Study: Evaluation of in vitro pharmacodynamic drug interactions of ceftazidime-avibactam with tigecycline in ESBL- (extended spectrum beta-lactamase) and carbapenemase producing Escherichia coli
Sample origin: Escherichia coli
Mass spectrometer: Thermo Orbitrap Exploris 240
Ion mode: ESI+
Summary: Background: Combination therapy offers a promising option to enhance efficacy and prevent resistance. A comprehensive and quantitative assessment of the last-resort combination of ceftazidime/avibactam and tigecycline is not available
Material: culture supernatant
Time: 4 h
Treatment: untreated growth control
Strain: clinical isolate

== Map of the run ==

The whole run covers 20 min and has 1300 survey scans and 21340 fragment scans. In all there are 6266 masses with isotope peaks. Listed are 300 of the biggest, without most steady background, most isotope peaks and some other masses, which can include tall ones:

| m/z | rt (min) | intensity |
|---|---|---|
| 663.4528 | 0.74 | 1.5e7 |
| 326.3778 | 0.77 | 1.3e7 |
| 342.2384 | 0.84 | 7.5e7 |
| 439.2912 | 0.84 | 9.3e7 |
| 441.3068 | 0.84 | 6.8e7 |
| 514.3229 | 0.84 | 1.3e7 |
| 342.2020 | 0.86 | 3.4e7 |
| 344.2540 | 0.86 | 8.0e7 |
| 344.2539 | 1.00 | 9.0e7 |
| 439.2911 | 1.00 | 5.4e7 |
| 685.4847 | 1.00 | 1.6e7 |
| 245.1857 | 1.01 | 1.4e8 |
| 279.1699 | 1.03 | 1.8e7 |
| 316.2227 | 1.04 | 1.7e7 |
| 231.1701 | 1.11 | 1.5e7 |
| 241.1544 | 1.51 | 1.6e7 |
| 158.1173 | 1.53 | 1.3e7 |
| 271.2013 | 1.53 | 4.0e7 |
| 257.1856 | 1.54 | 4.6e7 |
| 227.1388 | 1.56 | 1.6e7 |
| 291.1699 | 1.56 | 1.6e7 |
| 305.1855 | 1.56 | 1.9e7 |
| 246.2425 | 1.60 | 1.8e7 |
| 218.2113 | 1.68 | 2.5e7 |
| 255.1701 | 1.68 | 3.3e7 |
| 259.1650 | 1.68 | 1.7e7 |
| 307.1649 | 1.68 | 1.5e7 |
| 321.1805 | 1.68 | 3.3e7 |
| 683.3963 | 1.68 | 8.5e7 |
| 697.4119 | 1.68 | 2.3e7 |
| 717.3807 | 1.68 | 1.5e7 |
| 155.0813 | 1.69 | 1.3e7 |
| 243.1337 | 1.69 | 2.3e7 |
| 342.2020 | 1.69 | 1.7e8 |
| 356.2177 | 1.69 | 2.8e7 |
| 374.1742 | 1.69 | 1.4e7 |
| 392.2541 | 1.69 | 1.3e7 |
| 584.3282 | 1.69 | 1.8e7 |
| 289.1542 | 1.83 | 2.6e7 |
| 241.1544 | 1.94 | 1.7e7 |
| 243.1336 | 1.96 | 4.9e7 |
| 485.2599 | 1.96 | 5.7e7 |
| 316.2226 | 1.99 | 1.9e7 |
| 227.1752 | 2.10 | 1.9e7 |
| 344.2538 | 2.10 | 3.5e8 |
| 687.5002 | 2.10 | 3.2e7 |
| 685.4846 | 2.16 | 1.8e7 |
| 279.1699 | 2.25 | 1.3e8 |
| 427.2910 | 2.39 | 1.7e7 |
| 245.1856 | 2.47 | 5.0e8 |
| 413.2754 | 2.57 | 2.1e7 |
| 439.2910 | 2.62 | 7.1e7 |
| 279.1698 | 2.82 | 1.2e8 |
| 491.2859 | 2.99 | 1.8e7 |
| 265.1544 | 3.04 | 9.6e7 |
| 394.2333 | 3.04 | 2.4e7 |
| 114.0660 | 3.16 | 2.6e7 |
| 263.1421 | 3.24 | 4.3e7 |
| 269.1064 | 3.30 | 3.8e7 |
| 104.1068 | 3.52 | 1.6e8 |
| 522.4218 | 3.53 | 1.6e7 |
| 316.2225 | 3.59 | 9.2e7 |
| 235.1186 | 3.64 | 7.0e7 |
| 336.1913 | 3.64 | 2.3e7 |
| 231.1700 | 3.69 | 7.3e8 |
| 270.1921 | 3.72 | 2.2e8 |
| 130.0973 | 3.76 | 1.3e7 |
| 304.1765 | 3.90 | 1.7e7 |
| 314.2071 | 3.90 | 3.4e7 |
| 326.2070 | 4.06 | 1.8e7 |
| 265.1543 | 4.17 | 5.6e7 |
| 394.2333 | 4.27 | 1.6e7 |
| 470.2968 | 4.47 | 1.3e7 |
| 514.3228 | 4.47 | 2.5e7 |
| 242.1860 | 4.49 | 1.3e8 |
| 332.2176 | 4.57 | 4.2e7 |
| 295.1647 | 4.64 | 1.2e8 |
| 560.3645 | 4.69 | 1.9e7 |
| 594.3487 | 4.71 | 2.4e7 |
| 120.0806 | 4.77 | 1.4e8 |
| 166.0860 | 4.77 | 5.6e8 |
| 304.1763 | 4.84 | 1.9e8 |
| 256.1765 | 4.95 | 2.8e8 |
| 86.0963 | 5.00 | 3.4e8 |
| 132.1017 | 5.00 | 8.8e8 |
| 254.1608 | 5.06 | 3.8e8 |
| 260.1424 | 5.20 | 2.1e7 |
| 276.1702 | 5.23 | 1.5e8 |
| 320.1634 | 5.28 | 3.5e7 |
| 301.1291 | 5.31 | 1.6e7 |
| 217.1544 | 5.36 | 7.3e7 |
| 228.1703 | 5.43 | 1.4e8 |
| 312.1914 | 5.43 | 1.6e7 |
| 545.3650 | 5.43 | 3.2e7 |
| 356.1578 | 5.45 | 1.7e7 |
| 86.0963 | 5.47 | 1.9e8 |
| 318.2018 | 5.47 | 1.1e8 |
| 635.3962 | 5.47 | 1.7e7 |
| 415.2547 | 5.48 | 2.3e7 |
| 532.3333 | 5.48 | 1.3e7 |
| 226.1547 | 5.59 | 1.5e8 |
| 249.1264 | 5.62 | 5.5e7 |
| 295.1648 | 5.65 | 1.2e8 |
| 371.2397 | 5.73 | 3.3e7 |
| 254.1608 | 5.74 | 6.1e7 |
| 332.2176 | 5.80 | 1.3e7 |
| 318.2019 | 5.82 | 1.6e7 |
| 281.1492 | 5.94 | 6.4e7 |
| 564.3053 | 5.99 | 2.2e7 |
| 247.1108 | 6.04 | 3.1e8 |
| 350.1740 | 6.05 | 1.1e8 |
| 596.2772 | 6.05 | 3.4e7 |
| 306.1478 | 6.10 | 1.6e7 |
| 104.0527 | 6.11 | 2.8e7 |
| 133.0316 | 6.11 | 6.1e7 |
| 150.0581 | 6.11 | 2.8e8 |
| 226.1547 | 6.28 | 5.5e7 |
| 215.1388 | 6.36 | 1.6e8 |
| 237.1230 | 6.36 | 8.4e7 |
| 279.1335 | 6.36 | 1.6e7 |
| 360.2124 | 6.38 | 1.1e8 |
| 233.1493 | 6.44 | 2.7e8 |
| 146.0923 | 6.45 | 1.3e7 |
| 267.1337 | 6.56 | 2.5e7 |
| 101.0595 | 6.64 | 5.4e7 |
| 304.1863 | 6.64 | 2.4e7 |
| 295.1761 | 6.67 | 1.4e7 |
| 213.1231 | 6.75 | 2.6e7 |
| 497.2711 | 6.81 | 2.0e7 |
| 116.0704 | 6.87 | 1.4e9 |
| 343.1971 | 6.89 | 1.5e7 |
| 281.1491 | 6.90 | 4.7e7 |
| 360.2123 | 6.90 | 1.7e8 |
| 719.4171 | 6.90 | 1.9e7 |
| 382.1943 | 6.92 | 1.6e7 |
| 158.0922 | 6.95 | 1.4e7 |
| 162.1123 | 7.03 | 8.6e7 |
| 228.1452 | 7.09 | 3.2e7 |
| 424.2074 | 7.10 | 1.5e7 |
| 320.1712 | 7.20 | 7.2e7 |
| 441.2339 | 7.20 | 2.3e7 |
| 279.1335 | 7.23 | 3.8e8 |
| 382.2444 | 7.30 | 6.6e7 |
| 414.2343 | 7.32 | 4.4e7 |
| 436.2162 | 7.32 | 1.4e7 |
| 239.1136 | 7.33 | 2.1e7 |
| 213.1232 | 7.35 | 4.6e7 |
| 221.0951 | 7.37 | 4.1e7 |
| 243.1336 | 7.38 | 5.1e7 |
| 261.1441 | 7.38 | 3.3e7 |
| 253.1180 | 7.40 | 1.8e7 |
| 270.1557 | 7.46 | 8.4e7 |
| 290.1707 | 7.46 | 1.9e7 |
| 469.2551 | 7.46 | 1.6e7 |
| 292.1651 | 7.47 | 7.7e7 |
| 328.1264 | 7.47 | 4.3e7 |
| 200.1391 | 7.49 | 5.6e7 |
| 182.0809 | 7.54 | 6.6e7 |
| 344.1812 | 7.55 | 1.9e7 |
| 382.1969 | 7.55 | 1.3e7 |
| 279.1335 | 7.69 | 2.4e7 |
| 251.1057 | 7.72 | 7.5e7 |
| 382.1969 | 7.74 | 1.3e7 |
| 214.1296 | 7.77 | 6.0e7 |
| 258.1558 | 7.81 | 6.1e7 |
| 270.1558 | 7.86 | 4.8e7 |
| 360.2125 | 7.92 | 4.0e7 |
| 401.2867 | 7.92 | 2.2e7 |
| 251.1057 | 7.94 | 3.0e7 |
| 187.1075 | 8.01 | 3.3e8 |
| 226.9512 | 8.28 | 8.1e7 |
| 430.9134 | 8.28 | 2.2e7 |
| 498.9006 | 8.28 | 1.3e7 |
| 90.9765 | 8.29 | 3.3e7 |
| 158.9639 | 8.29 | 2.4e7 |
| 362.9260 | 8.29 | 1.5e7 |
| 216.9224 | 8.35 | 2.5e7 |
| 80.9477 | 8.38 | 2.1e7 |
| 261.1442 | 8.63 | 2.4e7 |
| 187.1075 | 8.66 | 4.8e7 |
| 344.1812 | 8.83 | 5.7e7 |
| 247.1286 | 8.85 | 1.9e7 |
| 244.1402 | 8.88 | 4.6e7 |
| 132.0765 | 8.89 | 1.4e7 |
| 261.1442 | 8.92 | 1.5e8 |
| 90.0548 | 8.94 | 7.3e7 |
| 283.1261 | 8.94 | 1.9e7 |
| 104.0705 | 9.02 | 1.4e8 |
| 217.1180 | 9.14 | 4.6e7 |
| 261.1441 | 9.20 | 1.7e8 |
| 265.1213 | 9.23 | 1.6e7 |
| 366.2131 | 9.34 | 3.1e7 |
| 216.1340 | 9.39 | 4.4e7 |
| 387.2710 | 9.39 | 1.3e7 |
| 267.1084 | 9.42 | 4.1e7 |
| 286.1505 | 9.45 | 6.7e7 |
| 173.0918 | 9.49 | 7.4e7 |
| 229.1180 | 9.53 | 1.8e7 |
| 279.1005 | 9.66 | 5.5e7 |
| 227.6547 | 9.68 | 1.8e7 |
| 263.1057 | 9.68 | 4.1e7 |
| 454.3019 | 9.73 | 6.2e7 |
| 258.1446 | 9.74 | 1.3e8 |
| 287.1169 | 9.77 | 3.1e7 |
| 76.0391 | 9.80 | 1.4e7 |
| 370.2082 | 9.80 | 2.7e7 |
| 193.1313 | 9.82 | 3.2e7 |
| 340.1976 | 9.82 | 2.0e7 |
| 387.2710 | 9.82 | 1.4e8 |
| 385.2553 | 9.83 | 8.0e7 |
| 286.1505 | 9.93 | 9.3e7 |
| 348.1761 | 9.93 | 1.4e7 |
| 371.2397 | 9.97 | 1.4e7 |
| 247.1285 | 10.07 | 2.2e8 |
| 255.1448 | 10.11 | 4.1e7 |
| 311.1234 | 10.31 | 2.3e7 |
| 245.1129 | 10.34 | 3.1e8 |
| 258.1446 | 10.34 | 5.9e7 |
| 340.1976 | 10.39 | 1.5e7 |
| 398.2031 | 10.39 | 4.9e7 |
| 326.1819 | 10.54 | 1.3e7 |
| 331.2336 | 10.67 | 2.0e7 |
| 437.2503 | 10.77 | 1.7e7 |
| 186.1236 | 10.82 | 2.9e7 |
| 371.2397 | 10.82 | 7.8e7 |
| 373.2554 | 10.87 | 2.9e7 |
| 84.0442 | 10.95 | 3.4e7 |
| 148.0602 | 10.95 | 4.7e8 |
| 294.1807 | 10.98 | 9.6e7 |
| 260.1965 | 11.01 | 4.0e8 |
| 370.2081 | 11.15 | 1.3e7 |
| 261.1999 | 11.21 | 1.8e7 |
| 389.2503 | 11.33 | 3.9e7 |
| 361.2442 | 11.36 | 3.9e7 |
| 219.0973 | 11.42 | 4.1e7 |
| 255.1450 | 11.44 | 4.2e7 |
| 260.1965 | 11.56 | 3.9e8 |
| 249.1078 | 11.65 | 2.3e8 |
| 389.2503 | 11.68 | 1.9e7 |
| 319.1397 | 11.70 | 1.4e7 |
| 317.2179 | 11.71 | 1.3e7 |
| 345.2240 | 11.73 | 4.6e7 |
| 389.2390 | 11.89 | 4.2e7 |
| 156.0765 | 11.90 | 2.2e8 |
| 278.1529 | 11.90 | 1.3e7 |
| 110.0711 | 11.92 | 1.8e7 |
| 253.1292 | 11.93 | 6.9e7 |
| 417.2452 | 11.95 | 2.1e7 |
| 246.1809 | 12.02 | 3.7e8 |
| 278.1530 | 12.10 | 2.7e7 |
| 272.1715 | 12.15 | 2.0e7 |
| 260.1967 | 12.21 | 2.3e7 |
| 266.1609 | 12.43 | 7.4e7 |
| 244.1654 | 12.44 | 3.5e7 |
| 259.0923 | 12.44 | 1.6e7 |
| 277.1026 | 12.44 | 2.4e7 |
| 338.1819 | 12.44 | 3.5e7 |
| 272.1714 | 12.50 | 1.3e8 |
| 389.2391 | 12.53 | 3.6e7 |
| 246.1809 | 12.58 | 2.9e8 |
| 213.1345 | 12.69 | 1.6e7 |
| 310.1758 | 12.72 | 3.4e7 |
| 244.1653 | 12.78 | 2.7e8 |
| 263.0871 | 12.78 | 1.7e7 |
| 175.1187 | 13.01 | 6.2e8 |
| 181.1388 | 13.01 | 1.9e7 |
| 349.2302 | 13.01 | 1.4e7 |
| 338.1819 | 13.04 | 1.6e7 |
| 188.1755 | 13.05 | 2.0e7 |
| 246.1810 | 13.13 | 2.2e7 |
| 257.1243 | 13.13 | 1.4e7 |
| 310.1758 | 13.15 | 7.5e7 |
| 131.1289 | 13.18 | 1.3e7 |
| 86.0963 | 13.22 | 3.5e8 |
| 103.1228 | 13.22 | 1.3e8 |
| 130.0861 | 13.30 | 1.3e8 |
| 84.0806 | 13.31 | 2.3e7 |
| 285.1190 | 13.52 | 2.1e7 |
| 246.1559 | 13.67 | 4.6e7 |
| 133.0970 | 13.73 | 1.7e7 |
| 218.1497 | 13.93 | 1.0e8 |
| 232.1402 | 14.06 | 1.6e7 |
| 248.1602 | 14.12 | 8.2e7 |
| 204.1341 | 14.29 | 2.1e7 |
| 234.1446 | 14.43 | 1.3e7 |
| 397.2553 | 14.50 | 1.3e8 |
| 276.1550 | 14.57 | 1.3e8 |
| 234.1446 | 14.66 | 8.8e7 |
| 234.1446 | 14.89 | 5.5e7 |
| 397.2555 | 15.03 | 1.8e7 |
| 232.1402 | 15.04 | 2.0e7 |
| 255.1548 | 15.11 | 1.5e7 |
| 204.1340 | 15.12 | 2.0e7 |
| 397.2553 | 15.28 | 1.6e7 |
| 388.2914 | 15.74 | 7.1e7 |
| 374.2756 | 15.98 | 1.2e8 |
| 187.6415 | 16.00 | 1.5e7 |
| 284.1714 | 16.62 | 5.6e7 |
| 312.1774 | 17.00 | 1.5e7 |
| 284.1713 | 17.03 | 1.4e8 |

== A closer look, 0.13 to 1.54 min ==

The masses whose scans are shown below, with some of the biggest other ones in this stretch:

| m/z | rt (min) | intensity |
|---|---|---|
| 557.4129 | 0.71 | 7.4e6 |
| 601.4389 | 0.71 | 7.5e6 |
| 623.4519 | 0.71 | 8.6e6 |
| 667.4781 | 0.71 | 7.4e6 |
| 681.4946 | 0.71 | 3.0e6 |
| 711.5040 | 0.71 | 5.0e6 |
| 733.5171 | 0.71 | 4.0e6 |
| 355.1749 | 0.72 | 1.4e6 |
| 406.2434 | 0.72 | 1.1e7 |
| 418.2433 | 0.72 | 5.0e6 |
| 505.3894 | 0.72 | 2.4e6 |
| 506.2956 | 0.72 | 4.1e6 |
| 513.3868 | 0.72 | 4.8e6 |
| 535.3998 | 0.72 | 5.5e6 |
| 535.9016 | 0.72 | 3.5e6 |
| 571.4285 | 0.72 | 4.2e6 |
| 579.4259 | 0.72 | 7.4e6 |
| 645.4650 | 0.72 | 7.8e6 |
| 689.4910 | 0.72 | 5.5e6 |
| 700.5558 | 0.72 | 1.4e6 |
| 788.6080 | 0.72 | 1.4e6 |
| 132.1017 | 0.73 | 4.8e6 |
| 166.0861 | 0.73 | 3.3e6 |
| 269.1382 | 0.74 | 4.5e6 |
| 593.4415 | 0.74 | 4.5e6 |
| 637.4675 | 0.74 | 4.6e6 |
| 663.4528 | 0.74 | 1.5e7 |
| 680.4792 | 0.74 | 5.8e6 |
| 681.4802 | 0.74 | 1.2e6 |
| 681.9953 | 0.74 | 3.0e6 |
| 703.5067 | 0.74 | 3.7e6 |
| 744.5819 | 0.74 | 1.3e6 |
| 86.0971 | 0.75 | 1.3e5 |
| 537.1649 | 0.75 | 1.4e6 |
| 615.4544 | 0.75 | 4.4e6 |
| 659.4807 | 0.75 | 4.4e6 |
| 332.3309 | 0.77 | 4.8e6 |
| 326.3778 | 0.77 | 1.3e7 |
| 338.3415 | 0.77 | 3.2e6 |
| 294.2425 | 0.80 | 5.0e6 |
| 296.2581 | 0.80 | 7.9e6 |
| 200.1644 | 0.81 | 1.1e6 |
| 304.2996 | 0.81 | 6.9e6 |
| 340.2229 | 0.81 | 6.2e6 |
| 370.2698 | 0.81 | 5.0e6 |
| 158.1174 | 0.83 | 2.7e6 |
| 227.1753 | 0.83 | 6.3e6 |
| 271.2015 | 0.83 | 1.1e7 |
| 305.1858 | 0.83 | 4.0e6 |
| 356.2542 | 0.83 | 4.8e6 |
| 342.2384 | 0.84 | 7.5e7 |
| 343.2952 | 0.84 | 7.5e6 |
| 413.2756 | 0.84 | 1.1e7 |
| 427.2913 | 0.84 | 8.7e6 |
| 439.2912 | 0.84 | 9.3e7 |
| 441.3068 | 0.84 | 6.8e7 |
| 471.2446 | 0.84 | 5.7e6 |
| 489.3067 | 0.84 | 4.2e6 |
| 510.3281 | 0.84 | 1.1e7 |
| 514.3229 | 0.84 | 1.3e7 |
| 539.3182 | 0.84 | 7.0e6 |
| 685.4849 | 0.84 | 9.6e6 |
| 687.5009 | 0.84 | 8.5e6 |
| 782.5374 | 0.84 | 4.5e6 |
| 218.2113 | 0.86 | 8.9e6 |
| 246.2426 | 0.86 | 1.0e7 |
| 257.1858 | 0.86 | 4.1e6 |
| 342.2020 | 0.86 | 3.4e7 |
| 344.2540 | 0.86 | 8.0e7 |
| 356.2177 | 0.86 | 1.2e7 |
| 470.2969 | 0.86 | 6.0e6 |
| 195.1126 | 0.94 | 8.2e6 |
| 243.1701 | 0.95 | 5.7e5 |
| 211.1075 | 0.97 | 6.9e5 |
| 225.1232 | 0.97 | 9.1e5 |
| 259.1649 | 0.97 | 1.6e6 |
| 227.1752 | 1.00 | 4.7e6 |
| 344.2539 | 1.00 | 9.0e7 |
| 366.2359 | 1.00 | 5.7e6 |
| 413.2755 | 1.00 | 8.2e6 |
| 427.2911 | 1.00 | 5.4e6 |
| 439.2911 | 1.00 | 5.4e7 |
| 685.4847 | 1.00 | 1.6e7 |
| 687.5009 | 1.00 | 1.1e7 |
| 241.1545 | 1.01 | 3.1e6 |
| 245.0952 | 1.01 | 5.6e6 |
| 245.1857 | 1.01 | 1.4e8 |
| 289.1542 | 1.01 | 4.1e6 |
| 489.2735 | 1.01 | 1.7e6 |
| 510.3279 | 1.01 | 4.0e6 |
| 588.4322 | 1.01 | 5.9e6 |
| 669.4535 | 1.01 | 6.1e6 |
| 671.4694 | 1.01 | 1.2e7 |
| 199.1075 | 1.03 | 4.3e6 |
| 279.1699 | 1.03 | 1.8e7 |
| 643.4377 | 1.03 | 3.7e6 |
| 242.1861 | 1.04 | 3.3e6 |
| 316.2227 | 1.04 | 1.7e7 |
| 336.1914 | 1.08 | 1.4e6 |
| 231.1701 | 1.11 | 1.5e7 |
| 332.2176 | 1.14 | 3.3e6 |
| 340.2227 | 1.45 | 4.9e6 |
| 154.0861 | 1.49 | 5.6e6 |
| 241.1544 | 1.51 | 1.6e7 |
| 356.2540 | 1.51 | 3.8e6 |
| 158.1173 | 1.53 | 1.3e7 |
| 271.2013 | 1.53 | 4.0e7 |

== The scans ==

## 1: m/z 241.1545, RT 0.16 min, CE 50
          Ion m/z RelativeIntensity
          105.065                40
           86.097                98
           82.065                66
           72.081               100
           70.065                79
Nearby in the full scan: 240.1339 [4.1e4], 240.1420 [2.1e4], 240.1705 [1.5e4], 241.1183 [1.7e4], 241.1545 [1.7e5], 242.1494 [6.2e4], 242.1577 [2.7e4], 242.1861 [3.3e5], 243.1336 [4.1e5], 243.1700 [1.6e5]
Composition C12H21N2O3+; not identified further. Likely class: Carboxylic acids and derivatives.
Assigned peaks: 105.065 C3H9N2O2+; 86.097 C5H12N+; 82.065 C5H8N+; 72.081 C4H10N+; 70.065 C4H8N+

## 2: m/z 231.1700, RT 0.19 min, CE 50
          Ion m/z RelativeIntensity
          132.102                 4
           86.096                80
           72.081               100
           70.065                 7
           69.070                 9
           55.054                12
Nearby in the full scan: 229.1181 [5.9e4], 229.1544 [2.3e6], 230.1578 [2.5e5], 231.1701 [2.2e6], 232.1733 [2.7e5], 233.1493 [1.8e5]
Putatively ValylIsoleucine (C11H22N2O3, [M+H]+): C(=O)(NC(C(=O)O)C(C)CC)C(N)C(C)C No standard was run, so an isomer is possible. Belongs to Organic acids and derivatives / Carboxylic acids and derivatives.
Assigned peaks: 132.102 C6H14NO2+ (C5H9NO lost); 86.096 C5H12N+; 72.081 C4H10N+; 70.065 C4H8N+; 55.054 C4H7+

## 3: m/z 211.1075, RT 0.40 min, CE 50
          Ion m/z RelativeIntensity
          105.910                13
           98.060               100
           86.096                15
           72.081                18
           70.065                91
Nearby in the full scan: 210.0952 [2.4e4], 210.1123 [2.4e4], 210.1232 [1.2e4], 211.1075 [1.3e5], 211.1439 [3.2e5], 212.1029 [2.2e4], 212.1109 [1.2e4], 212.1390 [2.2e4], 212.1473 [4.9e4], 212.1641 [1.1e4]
Likely formula C10H14N2O3 ([M+H]+, ion C10H15N2O3+). The spectrum may be mixed.
Assigned peaks: 98.060 C5H8NO+; 86.096 C5H12N+; 72.081 C4H10N+; 70.065 C4H8N+

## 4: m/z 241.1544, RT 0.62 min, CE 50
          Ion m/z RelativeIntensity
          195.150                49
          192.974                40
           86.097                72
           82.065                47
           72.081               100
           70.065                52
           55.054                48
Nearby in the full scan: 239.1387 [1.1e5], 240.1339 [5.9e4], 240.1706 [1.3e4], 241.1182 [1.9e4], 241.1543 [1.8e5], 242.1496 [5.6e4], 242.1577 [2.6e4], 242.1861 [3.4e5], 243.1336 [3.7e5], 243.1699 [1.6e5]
Composition C12H21N2O3+; not identified further. Likely class: Carboxylic acids and derivatives.
Assigned peaks: 195.150 C11H19N2O+ (CH2O2 lost); 86.097 C5H12N+; 82.065 C5H8N+; 72.081 C4H10N+; 70.065 C4H8N+; 55.054 C4H7+

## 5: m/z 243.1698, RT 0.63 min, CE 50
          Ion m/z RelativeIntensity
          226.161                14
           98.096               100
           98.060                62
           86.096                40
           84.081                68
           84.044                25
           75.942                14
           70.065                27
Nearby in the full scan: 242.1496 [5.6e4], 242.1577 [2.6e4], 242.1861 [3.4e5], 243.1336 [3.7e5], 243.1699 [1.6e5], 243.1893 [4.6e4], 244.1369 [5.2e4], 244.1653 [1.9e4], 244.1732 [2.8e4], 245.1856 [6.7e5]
Composition C12H23N2O3+; not identified further.
Assigned peaks: 98.096 C6H12N+; 98.060 C5H8NO+; 86.096 C5H12N+; 84.081 C5H10N+; 84.044 C4H6NO+; 70.065 C4H8N+

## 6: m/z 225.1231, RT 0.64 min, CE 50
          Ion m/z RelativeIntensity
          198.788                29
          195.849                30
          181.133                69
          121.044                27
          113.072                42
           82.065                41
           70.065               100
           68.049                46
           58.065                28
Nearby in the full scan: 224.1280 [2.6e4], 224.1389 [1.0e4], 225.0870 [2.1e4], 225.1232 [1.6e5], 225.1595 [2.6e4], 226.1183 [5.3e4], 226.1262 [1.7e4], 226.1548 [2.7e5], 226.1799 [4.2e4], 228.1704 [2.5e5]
Composition C11H17N2O3+; not identified further.
Assigned peaks: 181.133 C10H17N2O+ (CO2 lost); 113.072 C5H9N2O+; 82.065 C5H8N+; 70.065 C4H8N+; 68.049 C4H6N+; 58.065 C3H8N+

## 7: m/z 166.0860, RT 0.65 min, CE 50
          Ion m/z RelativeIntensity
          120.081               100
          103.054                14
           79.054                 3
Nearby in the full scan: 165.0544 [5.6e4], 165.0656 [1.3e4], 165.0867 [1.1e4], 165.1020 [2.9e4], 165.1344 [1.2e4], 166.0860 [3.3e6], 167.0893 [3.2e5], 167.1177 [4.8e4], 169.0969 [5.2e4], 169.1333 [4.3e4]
Putatively Phenylalanine (C9H11NO2, [M+H]+): c1ccccc1CC(N)C(=O)O. Belongs to Carboxylic acids and derivatives.
Assigned peaks: 120.081 C8H10N+ (CH2O2 lost); 103.054 C8H7+ (CH5NO2 lost); 79.054 C6H7+ (C3H5NO2 lost)

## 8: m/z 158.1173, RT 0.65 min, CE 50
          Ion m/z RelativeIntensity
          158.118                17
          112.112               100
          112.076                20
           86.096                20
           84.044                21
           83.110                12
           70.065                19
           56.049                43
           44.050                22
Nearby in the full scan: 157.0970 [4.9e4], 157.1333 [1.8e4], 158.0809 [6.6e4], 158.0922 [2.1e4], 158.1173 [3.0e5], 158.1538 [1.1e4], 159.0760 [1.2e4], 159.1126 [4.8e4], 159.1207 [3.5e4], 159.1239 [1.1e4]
Likely formula C8H15NO2 ([M+H]+, ion C8H16NO2+). Likely class: Carboxylic acids and derivatives.
Assigned peaks: 158.118 C8H16NO2+ precursor; 112.112 C7H14N+ (CH2O2 lost); 112.076 C6H10NO+ (C2H6O lost); 86.096 C5H12N+ (C3H4O2 lost); 84.044 C4H6NO+ (C4H10O lost); 70.065 C4H8N+ (C4H8O2 lost); 56.049 C3H6N+; 44.050 C2H6N+
Chance of each structure for C8H15NO2 [M+H]+: 2-(ethenylamino)-4-methylpentanoic acid, C=CNC(CC(C)C)C(=O)O: 0.15; 2-methyl-4-(2-methylpropyl)-1,3-oxazolidin-5-one, CC(C)CC1NC(C)OC1=O: 0.09; 2-(pentylideneamino)propanoic acid, CCCCC=NC(C)C(=O)O: 0.06; C=CNC(C(=O)O)C(C)CC (in silico): 0.05; not listed: 0.65

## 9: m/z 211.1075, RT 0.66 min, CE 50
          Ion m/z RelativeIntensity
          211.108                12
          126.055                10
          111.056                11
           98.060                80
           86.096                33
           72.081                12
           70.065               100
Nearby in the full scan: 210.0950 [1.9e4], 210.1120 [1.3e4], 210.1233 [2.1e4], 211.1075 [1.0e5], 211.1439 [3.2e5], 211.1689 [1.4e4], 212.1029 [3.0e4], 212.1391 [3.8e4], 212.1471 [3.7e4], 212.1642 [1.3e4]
Composition C10H15N2O3+; not identified further.
Assigned peaks: 211.108 C10H15N2O3+ precursor; 126.055 C6H8NO2+ (C4H7NO lost); 111.056 C5H7N2O+; 98.060 C5H8NO+; 86.096 C5H12N+; 72.081 C4H10N+; 70.065 C4H8N+
Chance of each structure for C10H14N2O3 [M+H]+: Cyclic-Pro-hyp, O=C1C2CC(O)CN2C(=O)C2CCCN12: 0.10; not listed: 0.90

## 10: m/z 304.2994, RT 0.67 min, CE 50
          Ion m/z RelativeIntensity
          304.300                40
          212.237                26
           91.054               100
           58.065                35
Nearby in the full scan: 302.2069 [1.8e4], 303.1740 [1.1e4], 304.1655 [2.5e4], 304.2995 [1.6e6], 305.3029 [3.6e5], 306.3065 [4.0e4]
Benzododecinium, CCCCCCCCCCCC[N+](C)(C)Cc1ccccc1 or a close isomer (C21H38N, [M]+). Likely class: Benzene and substituted derivatives.
Assigned peaks: 304.300 C21H38N+ precursor; 212.237 C14H30N+ (C7H8 lost); 91.054 C7H7+; 58.065 C3H8N+

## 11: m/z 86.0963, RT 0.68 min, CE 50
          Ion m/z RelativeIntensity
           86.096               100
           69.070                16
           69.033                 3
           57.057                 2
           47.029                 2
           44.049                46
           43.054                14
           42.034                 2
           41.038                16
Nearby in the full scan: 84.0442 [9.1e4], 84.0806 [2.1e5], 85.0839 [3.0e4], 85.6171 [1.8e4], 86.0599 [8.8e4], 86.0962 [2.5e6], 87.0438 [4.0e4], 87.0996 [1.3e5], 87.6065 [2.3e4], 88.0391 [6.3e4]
Composition C5H12N+; not identified further.
Assigned peaks: 86.096 C5H12N+ precursor; 69.070 C5H9+ (NH3 lost); 44.049 C2H6N+ (C3H6 lost); 43.054 C3H7+ (C2H5N lost); 42.034 C2H4N+ (C3H8 lost); 41.038 C3H5+ (C2H7N lost)

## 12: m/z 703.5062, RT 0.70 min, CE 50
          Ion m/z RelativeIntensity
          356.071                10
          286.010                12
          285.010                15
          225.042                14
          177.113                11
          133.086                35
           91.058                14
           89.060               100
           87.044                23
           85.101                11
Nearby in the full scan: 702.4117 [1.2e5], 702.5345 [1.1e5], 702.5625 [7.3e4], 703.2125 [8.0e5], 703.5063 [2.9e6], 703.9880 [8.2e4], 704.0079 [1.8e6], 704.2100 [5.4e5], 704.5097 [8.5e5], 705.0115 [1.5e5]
By mass alone: 133.086 C6H13O3+, 89.060 C4H9O2+, 87.044 C4H7O2+, 85.101 C6H13+. Often a marker: 133.086 (polyethylene glycol unit), 89.060 (polyethylene glycol unit); isomers are possible. Formula: undetermined. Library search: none.

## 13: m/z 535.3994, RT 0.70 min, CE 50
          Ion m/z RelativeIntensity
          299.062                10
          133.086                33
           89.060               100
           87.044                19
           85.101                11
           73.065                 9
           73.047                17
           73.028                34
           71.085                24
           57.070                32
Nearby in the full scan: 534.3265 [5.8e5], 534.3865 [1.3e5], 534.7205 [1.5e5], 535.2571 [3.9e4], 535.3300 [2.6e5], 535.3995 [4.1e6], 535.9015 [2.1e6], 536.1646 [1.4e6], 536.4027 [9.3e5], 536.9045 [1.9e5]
By mass alone: 133.086 C6H13O3+, 89.060 C4H9O2+, 87.044 C4H7O2+, 85.101 C6H13+, 73.065 C4H9O+, 73.028 C3H5O2+, 71.085 C5H11+, 57.070 C4H9+. Often a marker: 133.086 (polyethylene glycol unit), 89.060 (polyethylene glycol unit); isomers are possible. Formula: undetermined. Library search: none.

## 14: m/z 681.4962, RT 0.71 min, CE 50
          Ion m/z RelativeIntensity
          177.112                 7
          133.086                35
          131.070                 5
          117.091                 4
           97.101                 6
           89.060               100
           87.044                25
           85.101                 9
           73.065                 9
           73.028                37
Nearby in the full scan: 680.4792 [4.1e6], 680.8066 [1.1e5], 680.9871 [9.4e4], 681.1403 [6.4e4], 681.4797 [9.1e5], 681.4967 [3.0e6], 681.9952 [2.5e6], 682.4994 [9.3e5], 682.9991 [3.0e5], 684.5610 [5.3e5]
By mass alone: 133.086 C6H13O3+, 97.101 C7H13+, 89.060 C4H9O2+, 87.044 C4H7O2+, 85.101 C6H13+, 73.065 C4H9O+, 73.028 C3H5O2+. Often a marker: 133.086 (polyethylene glycol unit), 89.060 (polyethylene glycol unit); isomers are possible. Ranked ion formulas (unconfirmed): C36H73O9S+ 0.09. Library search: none. The spectrum may be mixed.

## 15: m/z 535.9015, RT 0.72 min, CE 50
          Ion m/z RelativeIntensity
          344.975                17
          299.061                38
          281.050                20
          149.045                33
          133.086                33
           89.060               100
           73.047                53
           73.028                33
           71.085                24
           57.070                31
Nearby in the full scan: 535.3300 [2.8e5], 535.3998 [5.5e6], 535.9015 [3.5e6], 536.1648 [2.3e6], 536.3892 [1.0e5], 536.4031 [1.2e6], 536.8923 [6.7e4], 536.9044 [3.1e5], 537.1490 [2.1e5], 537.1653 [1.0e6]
By mass alone: 149.045 C5H9O5+, 133.086 C6H13O3+, 89.060 C4H9O2+, 73.028 C3H5O2+, 71.085 C5H11+, 57.070 C4H9+. Often a marker: 133.086 (polyethylene glycol unit), 89.060 (polyethylene glycol unit); isomers are possible. Formula: undetermined. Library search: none.

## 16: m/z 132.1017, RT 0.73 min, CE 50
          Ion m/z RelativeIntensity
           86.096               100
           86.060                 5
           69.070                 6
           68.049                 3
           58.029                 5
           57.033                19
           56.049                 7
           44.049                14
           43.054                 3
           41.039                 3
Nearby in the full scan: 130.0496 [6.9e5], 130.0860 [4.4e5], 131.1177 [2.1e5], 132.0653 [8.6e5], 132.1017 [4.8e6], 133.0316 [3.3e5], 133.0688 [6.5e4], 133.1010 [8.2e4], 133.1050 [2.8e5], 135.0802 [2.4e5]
C6H13NO2, [M+H]+: Leucine or an isomer (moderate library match). CC(C)CC(N)C(=O)O Ambiguous: Norleucine (CCCCC(N)C(=O)O) fits too. Class: Organic acids and derivatives > Carboxylic acids and derivatives.
Assigned peaks: 86.096 C5H12N+ (CH2O2 lost); 69.070 C5H9+ (CH5NO2 lost); 44.049 C2H6N+ (C4H8O2 lost); 43.054 C3H7+ (C3H7NO2 lost); 41.039 C3H5+ (C3H9NO2 lost)

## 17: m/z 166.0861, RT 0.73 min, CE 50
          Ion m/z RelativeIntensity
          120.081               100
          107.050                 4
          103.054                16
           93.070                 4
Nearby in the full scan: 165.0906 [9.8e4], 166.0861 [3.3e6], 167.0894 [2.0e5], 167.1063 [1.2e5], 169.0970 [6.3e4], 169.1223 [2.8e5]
Level 2: Phenylalanine | C9H11NO2 | [M+H]+ | OC(=O)C(N)Cc1ccccc1. Belongs to Organic acids and derivatives / Carboxylic acids and derivatives.
Assigned peaks: 120.081 C8H10N+ (CH2O2 lost); 107.050 C7H7O+ (C2H5NO lost); 103.054 C8H7+ (CH5NO2 lost); 93.070 C7H9+ (C2H3NO2 lost)

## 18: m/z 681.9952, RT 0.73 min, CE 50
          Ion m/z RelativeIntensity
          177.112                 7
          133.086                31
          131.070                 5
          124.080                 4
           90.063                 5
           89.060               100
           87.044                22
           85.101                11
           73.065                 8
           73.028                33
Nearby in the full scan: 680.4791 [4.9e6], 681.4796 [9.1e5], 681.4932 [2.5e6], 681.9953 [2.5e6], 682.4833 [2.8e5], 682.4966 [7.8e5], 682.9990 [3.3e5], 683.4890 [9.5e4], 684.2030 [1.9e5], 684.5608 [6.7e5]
By mass alone: 133.086 C6H13O3+, 131.070 C6H11O3+, 89.060 C4H9O2+, 87.044 C4H7O2+, 85.101 C6H13+, 73.065 C4H9O+, 73.028 C3H5O2+. Often a marker: 133.086 (polyethylene glycol unit), 89.060 (polyethylene glycol unit); isomers are possible. Formula: undetermined. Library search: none.

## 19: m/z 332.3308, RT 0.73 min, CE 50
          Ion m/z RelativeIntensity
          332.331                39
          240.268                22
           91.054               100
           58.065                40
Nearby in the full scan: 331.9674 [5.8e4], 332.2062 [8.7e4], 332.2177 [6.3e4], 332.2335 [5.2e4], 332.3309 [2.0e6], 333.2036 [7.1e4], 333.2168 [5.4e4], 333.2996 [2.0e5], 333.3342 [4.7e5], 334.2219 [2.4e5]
Benzyl-dimethyl-tetradecylammonium, CCCCCCCCCCCCCC[N+](C)(C)Cc1ccccc1 or a close isomer (C23H42N, [M]+). Likely class: Benzene and substituted derivatives.
Assigned peaks: 332.331 C23H42N+ precursor; 240.268 C16H34N+ (C7H8 lost); 91.054 C7H7+; 58.065 C3H8N+

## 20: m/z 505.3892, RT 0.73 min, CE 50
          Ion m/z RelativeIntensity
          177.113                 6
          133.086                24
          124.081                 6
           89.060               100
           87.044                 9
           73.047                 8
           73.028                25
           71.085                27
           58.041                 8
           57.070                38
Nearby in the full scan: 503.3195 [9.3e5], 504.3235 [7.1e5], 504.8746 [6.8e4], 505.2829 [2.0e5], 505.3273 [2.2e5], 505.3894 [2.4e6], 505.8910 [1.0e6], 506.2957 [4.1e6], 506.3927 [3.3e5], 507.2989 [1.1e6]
By mass alone: 133.086 C6H13O3+, 89.060 C4H9O2+, 87.044 C4H7O2+, 73.028 C3H5O2+, 71.085 C5H11+, 57.070 C4H9+. Often a marker: 133.086 (polyethylene glycol unit), 89.060 (polyethylene glycol unit); isomers are possible. Formula: undetermined. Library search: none.

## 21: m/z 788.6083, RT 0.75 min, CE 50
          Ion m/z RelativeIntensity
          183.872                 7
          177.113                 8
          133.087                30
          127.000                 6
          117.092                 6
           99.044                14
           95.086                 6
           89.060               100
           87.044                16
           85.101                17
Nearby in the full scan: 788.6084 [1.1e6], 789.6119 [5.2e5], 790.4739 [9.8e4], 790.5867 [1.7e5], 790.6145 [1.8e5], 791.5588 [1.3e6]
[M+NH4]+ of C40H82O13; a weak lead is CCCCCCCCCCCCCCCCOCCOCCOCCOCCOCCOCCOCCOCCOCCOCCOCCOCCO or something close to it. Likely class: Organooxygen compounds.
Assigned peaks: 177.113 C8H17O4+; 133.087 C6H13O3+; 117.092 C6H13O2+; 99.044 C5H7O2+; 95.086 C7H11+; 89.060 C4H9O2+; 87.044 C4H7O2+; 85.101 C6H13+
Chance of each structure for C40H82O13 [M+NH4]+: CCCCCCCCCCCCCCCCOCCOCCOCCOCCOCCOCCOCCOCCOCCOCCOCCOCCO: 0.38; CCCCCCCCC(CCCCCC)COCCOCCOCCOCCOCCOCCOCCOCCOCCOCCOCCOCCO: 0.05; CCCCCCCCCCCCC(CC)COCCOCCOCCOCCOCCOCCOCCOCCOCCOCCOCCOCCO: 0.04; not listed: 0.53

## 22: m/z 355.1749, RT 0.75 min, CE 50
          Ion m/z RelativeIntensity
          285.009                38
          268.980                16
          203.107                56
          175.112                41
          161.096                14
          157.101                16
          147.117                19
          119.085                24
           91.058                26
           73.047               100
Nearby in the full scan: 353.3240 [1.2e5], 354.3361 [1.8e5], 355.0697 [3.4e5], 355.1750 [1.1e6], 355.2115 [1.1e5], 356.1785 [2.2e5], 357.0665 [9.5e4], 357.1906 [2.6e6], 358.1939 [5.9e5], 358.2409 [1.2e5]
Likely formula C18H26O7 ([M+H]+, ion C18H27O7+).
Assigned peaks: 203.107 C13H15O2+; 175.112 C12H15O+; 161.096 C11H13O+; 157.101 C12H13+; 147.117 C11H15+; 119.085 C9H11+

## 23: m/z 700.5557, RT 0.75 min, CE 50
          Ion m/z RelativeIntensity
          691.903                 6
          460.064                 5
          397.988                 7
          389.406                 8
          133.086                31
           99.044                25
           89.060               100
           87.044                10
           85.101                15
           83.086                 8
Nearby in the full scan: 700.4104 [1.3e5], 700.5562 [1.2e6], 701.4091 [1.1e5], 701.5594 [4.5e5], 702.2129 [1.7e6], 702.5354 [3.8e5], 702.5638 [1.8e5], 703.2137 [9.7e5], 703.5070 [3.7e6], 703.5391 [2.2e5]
Ion formula probably C36H78NO11+. This spectrum alone may not be enough to confirm it.
Assigned peaks: 133.086 C6H13O3+; 99.044 C5H7O2+; 89.060 C4H9O2+; 87.044 C4H7O2+; 85.101 C6H13+; 83.086 C6H11+

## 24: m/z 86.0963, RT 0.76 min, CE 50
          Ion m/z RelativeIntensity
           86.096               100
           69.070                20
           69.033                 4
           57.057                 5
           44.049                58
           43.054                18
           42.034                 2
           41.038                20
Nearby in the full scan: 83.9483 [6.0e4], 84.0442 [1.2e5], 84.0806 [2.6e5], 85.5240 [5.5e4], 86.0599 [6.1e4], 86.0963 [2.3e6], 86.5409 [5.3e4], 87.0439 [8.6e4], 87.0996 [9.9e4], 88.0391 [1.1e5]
Composition C5H12N+; not identified further. May be an in-source fragment.
Assigned peaks: 86.096 C5H12N+ precursor; 69.070 C5H9+ (NH3 lost); 44.049 C2H6N+ (C3H6 lost); 43.054 C3H7+ (C2H5N lost); 42.034 C2H4N+ (C3H8 lost); 41.038 C3H5+ (C2H7N lost)

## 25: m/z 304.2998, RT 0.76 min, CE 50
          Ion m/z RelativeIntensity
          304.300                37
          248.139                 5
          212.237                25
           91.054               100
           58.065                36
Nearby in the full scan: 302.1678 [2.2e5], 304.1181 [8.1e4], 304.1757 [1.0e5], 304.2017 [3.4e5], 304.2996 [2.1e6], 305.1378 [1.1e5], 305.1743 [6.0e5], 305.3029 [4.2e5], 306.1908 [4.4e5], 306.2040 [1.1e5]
Benzododecinium, CCCCCCCCCCCC[N+](C)(C)Cc1ccccc1 or a close isomer (C21H38N, [M]+). Likely class: Benzene and substituted derivatives.
Assigned peaks: 304.300 C21H38N+ precursor; 212.237 C14H30N+ (C7H8 lost); 91.054 C7H7+; 58.065 C3H8N+

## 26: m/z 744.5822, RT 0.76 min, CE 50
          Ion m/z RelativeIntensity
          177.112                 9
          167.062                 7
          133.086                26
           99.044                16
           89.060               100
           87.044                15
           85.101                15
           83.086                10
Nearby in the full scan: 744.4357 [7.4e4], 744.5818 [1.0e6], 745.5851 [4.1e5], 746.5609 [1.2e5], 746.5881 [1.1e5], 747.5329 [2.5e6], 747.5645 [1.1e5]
Ion formula probably C38H82NO12+. This spectrum alone may not be enough to confirm it.
Assigned peaks: 177.112 C8H17O4+; 133.086 C6H13O3+; 99.044 C5H7O2+; 89.060 C4H9O2+; 87.044 C4H7O2+; 85.101 C6H13+; 83.086 C6H11+

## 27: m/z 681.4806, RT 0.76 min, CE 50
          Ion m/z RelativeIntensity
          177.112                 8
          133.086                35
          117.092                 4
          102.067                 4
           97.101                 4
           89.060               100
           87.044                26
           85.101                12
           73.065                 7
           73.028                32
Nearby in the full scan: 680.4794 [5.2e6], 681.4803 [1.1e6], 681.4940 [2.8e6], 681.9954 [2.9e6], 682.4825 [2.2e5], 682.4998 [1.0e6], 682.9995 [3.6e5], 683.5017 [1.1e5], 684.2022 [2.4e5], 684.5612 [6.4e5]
Ion formula probably C42H67NO4P+. The selected precursor is its M+1 isotope peak. The spectrum may be mixed.

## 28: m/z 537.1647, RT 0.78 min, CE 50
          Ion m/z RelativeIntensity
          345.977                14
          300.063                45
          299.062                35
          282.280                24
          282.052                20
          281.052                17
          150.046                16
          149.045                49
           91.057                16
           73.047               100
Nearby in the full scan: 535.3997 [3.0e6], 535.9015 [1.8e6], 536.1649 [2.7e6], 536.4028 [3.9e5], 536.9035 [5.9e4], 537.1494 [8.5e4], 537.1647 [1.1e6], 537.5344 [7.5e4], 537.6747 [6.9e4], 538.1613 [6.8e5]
Formula: undetermined. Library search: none.

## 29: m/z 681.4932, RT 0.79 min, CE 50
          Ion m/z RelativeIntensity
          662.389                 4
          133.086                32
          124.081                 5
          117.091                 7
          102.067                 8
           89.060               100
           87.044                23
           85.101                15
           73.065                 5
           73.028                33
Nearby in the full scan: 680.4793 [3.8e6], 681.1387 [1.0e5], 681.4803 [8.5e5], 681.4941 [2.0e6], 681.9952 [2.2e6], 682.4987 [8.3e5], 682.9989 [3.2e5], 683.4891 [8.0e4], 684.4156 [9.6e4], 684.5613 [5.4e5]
Level 4: C39H68O9 | [M+H]+.
Assigned peaks: 117.091 C6H13O2+; 87.044 C4H7O2+; 85.101 C6H13+; 73.065 C4H9O+; 73.028 C3H5O2+

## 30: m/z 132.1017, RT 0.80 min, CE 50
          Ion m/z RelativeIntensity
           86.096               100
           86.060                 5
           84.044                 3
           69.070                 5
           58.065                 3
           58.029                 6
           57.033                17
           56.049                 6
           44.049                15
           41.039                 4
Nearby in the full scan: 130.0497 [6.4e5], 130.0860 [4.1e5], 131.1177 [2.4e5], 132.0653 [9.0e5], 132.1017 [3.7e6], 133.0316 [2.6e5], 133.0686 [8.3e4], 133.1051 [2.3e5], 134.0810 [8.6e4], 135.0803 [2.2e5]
Level 3: C6H13NO2 | [M+H]+ | Leucine or isomer | NC(CC(C)C)C(=O)O Could also be Norleucine (CCCCC(N)C(=O)O). Compound class: Carboxylic acids and derivatives.
Assigned peaks: 86.096 C5H12N+ (CH2O2 lost); 69.070 C5H9+ (CH5NO2 lost); 44.049 C2H6N+ (C4H8O2 lost); 41.039 C3H5+ (C3H9NO2 lost)

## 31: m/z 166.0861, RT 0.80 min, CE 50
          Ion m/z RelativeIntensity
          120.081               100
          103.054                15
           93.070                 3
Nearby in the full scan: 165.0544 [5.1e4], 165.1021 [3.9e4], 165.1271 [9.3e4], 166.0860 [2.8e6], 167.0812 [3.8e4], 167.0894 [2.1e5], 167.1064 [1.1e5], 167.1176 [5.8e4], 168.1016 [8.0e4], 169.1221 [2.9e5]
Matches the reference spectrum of Phenylalanine. Formula C9H11NO2, ion [M+H]+, structure NC(Cc1ccccc1)C(=O)O. Compound class: Organic acids and derivatives > Carboxylic acids and derivatives.
Assigned peaks: 120.081 C8H10N+ (CH2O2 lost); 103.054 C8H7+ (CH5NO2 lost); 93.070 C7H9+ (C2H3NO2 lost)

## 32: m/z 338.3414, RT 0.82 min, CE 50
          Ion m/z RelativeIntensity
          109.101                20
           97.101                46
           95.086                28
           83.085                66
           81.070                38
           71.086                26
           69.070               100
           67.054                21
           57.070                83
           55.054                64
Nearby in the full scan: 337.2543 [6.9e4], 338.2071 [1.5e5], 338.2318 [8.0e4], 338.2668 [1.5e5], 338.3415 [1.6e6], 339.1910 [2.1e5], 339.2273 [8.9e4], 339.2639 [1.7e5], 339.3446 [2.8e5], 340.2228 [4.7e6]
C22H43NO, seen as [M+H]+: FA 22:1 amide. Belongs to fatty acid amide.
Assigned peaks: 109.101 C8H13+; 97.101 C7H13+; 95.086 C7H11+; 83.085 C6H11+; 81.070 C6H9+; 71.086 C5H11+; 69.070 C5H9+; 67.054 C5H7+; 57.070 C4H9+; 55.054 C4H7+

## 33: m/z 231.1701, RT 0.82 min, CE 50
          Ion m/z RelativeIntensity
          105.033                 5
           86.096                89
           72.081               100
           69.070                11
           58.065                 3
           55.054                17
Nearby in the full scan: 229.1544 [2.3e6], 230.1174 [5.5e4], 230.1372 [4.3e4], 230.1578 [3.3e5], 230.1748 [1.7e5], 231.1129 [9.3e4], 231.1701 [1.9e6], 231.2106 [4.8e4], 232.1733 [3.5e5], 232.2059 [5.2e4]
Composition C11H23N2O3+; not identified further. Likely class: Carboxylic acids and derivatives.
Assigned peaks: 105.033 C7H5O+; 86.096 C5H12N+; 72.081 C4H10N+; 69.070 C5H9+; 55.054 C4H7+

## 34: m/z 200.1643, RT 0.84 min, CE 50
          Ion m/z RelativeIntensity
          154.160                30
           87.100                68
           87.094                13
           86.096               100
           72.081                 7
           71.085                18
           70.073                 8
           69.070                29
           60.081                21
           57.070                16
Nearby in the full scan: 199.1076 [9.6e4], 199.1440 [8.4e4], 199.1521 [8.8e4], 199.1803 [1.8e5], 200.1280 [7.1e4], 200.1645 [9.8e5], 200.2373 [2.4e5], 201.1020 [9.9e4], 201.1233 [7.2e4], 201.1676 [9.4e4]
Likely formula C11H21NO2 ([M+H]+, ion C11H22NO2+). Likely class: Carboxylic acids and derivatives.
Assigned peaks: 154.160 C10H20N+ (CH2O2 lost); 86.096 C5H12N+; 72.081 C4H10N+; 71.085 C5H11+; 69.070 C5H9+; 60.081 C3H10N+; 57.070 C4H9+

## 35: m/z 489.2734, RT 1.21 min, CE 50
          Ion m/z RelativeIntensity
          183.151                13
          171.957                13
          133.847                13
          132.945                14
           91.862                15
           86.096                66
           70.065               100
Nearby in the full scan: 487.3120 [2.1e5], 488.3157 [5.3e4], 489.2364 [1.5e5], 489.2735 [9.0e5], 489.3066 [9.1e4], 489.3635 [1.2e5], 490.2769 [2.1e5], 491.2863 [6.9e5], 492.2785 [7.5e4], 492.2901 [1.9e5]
By mass alone: 86.096 C5H12N+, 70.065 C4H8N+. Often a marker: 86.096 (leucine or isoleucine immonium), 70.065 (proline immonium); isomers are possible. Formula: undetermined. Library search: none.

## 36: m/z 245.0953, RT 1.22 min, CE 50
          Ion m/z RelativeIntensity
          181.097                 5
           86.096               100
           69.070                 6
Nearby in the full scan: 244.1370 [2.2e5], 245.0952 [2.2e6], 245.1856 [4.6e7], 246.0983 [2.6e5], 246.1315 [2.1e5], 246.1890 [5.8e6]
Likely formula C10H16N2O3S ([M+H]+, ion C10H17N2O3S+). Likely class: Carboxylic acids and derivatives. The spectrum may be mixed.
Assigned peaks: 181.097 C9H13N2O2+ (CH4OS lost); 86.096 C5H12N+; 69.070 C5H9+
Chance of each structure for C10H16N2O3S [M+H]+: Cyclo(L-Pro-OMet), C[S+]([O-])CCC1NC(=O)C2CCCN2C1=O: 0.15; not listed: 0.85

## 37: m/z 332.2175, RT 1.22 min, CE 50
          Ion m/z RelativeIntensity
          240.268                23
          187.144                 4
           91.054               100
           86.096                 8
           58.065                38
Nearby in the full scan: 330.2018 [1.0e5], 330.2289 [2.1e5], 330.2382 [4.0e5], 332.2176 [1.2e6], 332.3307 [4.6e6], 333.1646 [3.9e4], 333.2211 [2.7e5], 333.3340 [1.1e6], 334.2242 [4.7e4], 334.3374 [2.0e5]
Likely formula C15H29N3O5 ([M+H]+, ion C15H30N3O5+). This scan alone may not settle the call. The spectrum may be mixed.
Assigned peaks: 91.054 C7H7+; 86.096 C5H12N+; 58.065 C3H8N+
Chance of each structure for C15H29N3O5 [M+H]+: Ile-Thr-Val, CCC(C)C(N)C(=O)NC(C(=O)NC(C(=O)O)C(C)C)C(C)O: 0.45; Leu-Thr-Val, CC(C)CC(N)C(=O)NC(C(=O)NC(C(=O)O)C(C)C)C(C)O: 0.07; not listed: 0.48

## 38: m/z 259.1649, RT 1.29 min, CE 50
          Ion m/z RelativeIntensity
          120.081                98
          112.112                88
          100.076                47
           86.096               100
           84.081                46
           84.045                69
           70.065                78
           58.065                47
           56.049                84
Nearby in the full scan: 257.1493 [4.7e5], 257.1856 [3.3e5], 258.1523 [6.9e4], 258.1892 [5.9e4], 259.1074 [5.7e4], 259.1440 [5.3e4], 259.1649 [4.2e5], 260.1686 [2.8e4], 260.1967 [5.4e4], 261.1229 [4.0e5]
Composition C12H23N2O4+; not identified further.
Assigned peaks: 120.081 C8H10N+; 112.112 C7H14N+; 100.076 C5H10NO+; 86.096 C5H12N+; 84.081 C5H10N+; 84.045 C4H6NO+; 70.065 C4H8N+; 58.065 C3H8N+; 56.049 C3H6N+
Chance of each structure for C12H22N2O4 [M+H]+: CC(C)CC(N=O)C(=O)NC(CC(C)C)C(=O)O: 0.05; CCC(C)C(N=O)C(=O)NC(CC(C)C)C(=O)O: 0.05; not listed: 0.90

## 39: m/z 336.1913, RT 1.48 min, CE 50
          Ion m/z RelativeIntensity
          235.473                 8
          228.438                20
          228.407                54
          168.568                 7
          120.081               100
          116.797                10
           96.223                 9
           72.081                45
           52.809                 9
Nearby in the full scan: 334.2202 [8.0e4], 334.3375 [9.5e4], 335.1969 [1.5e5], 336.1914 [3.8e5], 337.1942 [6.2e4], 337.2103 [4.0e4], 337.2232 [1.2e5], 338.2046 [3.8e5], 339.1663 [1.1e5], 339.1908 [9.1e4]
Ion formula probably C17H26N3O4+.
Assigned peaks: 120.081 C8H10N+; 72.081 C4H10N+
Chance of each structure for C17H25N3O4 [M+H]+: Phe-Val-Ala, CC(NC(=O)C(NC(=O)C(N)Cc1ccccc1)C(C)C)C(=O)O: 0.07; Phe-Ala-Val, CC(NC(=O)C(N)Cc1ccccc1)C(=O)NC(C(=O)O)C(C)C: 0.04; not listed: 0.89

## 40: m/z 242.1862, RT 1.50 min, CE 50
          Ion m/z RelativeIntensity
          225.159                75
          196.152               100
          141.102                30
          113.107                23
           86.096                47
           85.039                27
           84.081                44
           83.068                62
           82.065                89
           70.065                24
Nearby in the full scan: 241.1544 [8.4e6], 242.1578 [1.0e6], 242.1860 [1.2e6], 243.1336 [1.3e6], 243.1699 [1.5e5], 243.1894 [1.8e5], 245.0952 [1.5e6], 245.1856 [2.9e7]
Ion formula probably C12H24N3O2+.
Assigned peaks: 225.159 C12H21N2O2+ (NH3 lost); 141.102 C7H13N2O+; 113.107 C6H13N2+; 86.096 C5H12N+; 85.039 C3H5N2O+; 84.081 C5H10N+; 82.065 C5H8N+; 70.065 C4H8N+
Chance of each structure for C12H23N3O2 [M+H]+: 3-(4-aminobutyl)-6-(2-methylpropyl)piperazine-2,5-dione, CC(C)CC1NC(=O)C(CCCCN)NC1=O: 0.18; 3-(4-aminobutyl)-6-[(2S)-butan-2-yl]piperazine-2,5-dione, CCC(C)C1NC(=O)C(CCCCN)NC1=O (in silico): 0.03; not listed: 0.79

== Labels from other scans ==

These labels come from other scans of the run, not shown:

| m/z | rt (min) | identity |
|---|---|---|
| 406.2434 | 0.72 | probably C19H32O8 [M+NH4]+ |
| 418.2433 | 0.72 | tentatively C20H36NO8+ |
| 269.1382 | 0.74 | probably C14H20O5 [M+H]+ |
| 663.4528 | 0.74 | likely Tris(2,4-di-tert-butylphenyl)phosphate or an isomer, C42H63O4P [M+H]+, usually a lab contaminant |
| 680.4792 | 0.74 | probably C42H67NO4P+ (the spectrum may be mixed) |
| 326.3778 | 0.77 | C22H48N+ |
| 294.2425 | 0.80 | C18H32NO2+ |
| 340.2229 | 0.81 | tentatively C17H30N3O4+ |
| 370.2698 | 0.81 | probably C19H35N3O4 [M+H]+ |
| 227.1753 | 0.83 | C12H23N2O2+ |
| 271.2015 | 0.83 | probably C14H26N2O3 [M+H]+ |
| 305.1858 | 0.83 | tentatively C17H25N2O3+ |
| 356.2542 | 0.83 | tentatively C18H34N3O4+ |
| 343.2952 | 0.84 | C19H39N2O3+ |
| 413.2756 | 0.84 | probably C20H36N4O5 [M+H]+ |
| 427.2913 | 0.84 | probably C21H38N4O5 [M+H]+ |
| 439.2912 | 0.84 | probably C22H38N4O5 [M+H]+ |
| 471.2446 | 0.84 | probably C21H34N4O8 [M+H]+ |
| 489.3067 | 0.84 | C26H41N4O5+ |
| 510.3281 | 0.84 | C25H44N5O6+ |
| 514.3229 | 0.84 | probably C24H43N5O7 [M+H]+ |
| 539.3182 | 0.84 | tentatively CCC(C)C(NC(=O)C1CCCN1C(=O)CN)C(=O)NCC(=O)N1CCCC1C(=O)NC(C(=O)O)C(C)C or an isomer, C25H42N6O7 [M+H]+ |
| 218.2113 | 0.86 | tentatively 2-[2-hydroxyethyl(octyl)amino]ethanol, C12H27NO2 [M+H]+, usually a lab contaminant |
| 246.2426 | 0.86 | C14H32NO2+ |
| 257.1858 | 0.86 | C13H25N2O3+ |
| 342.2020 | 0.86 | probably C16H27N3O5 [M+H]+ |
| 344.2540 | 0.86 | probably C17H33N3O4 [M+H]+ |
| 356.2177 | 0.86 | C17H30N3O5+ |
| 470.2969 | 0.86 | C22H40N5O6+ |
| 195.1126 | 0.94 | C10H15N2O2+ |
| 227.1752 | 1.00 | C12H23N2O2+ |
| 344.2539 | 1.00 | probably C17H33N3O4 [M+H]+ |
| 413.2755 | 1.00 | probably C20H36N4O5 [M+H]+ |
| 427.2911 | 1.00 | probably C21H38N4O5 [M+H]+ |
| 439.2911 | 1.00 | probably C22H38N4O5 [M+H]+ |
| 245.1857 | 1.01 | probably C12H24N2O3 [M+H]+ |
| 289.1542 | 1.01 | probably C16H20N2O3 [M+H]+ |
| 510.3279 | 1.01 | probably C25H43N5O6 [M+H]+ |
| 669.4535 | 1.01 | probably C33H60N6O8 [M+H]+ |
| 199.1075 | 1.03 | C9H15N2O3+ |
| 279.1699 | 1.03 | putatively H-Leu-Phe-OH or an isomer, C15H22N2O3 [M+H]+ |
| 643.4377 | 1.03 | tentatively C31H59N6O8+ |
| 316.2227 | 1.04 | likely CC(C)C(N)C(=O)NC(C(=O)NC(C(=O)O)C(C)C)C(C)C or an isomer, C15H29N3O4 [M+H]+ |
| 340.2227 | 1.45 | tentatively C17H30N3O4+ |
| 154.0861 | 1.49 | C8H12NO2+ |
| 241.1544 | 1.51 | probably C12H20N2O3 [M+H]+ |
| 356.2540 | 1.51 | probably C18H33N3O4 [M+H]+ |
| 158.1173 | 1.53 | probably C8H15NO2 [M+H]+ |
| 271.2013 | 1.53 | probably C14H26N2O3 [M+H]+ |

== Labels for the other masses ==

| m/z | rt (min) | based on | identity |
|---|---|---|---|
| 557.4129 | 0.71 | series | likely a PEG-type polymer or detergent, one of a series with steps of C2H4O |
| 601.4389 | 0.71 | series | likely a PEG-type polymer or detergent, one of a series with steps of C2H4O |
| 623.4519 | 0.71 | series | likely a PEG-type polymer or detergent, one of a series with steps of C2H4O |
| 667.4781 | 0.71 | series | likely a PEG-type polymer or detergent, one of a series with steps of C2H4O |
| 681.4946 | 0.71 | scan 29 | probably C39H68O9 [M+H]+, in a PEG-type series, so probably a contaminant |
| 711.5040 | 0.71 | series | likely a PEG-type polymer or detergent, one of a series with steps of C2H4O |
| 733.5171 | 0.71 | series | likely a PEG-type polymer or detergent, one of a series with steps of C2H4O |
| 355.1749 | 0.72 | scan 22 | probably C18H26O7 [M+H]+ |
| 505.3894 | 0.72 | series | likely a PEG-type polymer or detergent, one of a series with steps of C2H4O |
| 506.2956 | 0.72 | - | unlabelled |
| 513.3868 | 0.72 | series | likely a PEG-type polymer or detergent, one of a series with steps of C2H4O |
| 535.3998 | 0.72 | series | likely a PEG-type polymer or detergent, one of a series with steps of C2H4O |
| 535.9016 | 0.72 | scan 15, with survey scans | probably an isotope peak of 535.3998 |
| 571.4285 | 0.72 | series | likely a PEG-type polymer or detergent, one of a series with steps of C2H4O |
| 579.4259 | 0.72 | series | likely a PEG-type polymer or detergent, one of a series with steps of C2H4O |
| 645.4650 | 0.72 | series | likely a PEG-type polymer or detergent, one of a series with steps of C2H4O |
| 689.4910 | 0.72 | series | likely a PEG-type polymer or detergent, one of a series with steps of C2H4O |
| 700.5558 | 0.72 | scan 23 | tentatively C36H78NO11+ |
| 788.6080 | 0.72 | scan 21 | tentatively CCCCCCCCCCCCCCCCOCCOCCOCCOCCOCCOCCOCCOCCOCCOCCOCCOCCO or an isomer, C40H82O13 [M+NH4]+, usually a lab contaminant |
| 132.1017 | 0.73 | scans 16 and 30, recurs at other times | tentatively Leucine or an isomer, C6H13NO2 [M+H]+ (perhaps background, or a peak's tail) |
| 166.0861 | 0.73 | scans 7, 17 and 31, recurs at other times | putatively Phenylalanine, C9H11NO2 [M+H]+ (perhaps background, or a peak's tail) |
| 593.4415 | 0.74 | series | likely a PEG-type polymer or detergent, one of a series with steps of C2H4O |
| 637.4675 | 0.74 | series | likely a PEG-type polymer or detergent, one of a series with steps of C2H4O |
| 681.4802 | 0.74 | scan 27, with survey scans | probably an isotope peak of 680.4792 |
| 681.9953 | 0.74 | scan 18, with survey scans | probably an isotope peak of 681.4946 |
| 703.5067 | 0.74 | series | likely a PEG-type polymer or detergent, one of a series with steps of C2H4O |
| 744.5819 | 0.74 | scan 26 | tentatively C38H82NO12+ |
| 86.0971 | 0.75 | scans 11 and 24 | C5H12N+ |
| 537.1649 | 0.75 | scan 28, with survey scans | probably an isotope peak of 536.1649 |
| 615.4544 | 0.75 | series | likely a PEG-type polymer or detergent, one of a series with steps of C2H4O |
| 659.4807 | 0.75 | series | likely a PEG-type polymer or detergent, one of a series with steps of C2H4O |
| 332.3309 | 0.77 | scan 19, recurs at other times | Benzyl-dimethyl-tetradecylammonium or an isomer, C23H42N [M]+, usually a lab contaminant (perhaps background, or a peak's tail) |
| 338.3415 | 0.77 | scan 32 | putatively FA 22:1 amide, C22H43NO [M+H]+, usually a lab contaminant |
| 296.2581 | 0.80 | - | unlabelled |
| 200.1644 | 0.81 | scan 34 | probably C11H21NO2 [M+H]+ |
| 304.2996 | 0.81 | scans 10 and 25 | Benzododecinium or an isomer, C21H38N [M]+, usually a lab contaminant |
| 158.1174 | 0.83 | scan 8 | probably C8H15NO2 [M+H]+ |
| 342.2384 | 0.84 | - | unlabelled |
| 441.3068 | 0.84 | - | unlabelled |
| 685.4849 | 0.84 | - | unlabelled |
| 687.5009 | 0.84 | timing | probably [2M+H]+ of the molecule that gives 344.2540 (C17H33N3O4) |
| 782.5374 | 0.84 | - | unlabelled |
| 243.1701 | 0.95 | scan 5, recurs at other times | C12H23N2O3+ (perhaps background, or a peak's tail) |
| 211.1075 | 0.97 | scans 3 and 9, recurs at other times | probably C10H14N2O3 [M+H]+ (the spectrum may be mixed) (perhaps background, or a peak's tail) |
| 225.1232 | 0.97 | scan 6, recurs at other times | C11H17N2O3+ (perhaps background, or a peak's tail) |
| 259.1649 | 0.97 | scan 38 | C12H23N2O4+ |
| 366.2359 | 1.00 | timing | probably [M+Na]+ of the molecule that gives 344.2539 (C17H33N3O4) |
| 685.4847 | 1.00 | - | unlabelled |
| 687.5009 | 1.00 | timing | probably [2M+H]+ of the molecule that gives 344.2539 (C17H33N3O4) |
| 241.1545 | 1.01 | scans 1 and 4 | C12H21N2O3+ |
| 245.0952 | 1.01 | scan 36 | probably C10H16N2O3S [M+H]+ (the spectrum may be mixed) |
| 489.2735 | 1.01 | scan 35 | unlabelled |
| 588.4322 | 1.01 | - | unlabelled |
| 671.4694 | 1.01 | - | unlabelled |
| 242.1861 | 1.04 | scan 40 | tentatively C12H24N3O2+ |
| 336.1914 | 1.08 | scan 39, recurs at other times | tentatively C17H26N3O4+ (perhaps background, or a peak's tail) |
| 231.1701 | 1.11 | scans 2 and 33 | putatively ValylIsoleucine or an isomer, C11H22N2O3 [M+H]+ |
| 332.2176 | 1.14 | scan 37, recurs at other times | probably C15H29N3O5 [M+H]+ (the spectrum may be mixed) (perhaps background, or a peak's tail) |

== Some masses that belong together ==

- At 0.86 min, 2 masses probably come from one molecule, C17H33N3O4: 344.2540 [M+H]+ and 687.5009 [2M+H]+.
- At 1.00 min, 3 masses probably come from one molecule, C17H33N3O4: 344.2539 [M+H]+, 366.2359 [M+Na]+ and 687.5009 [2M+H]+.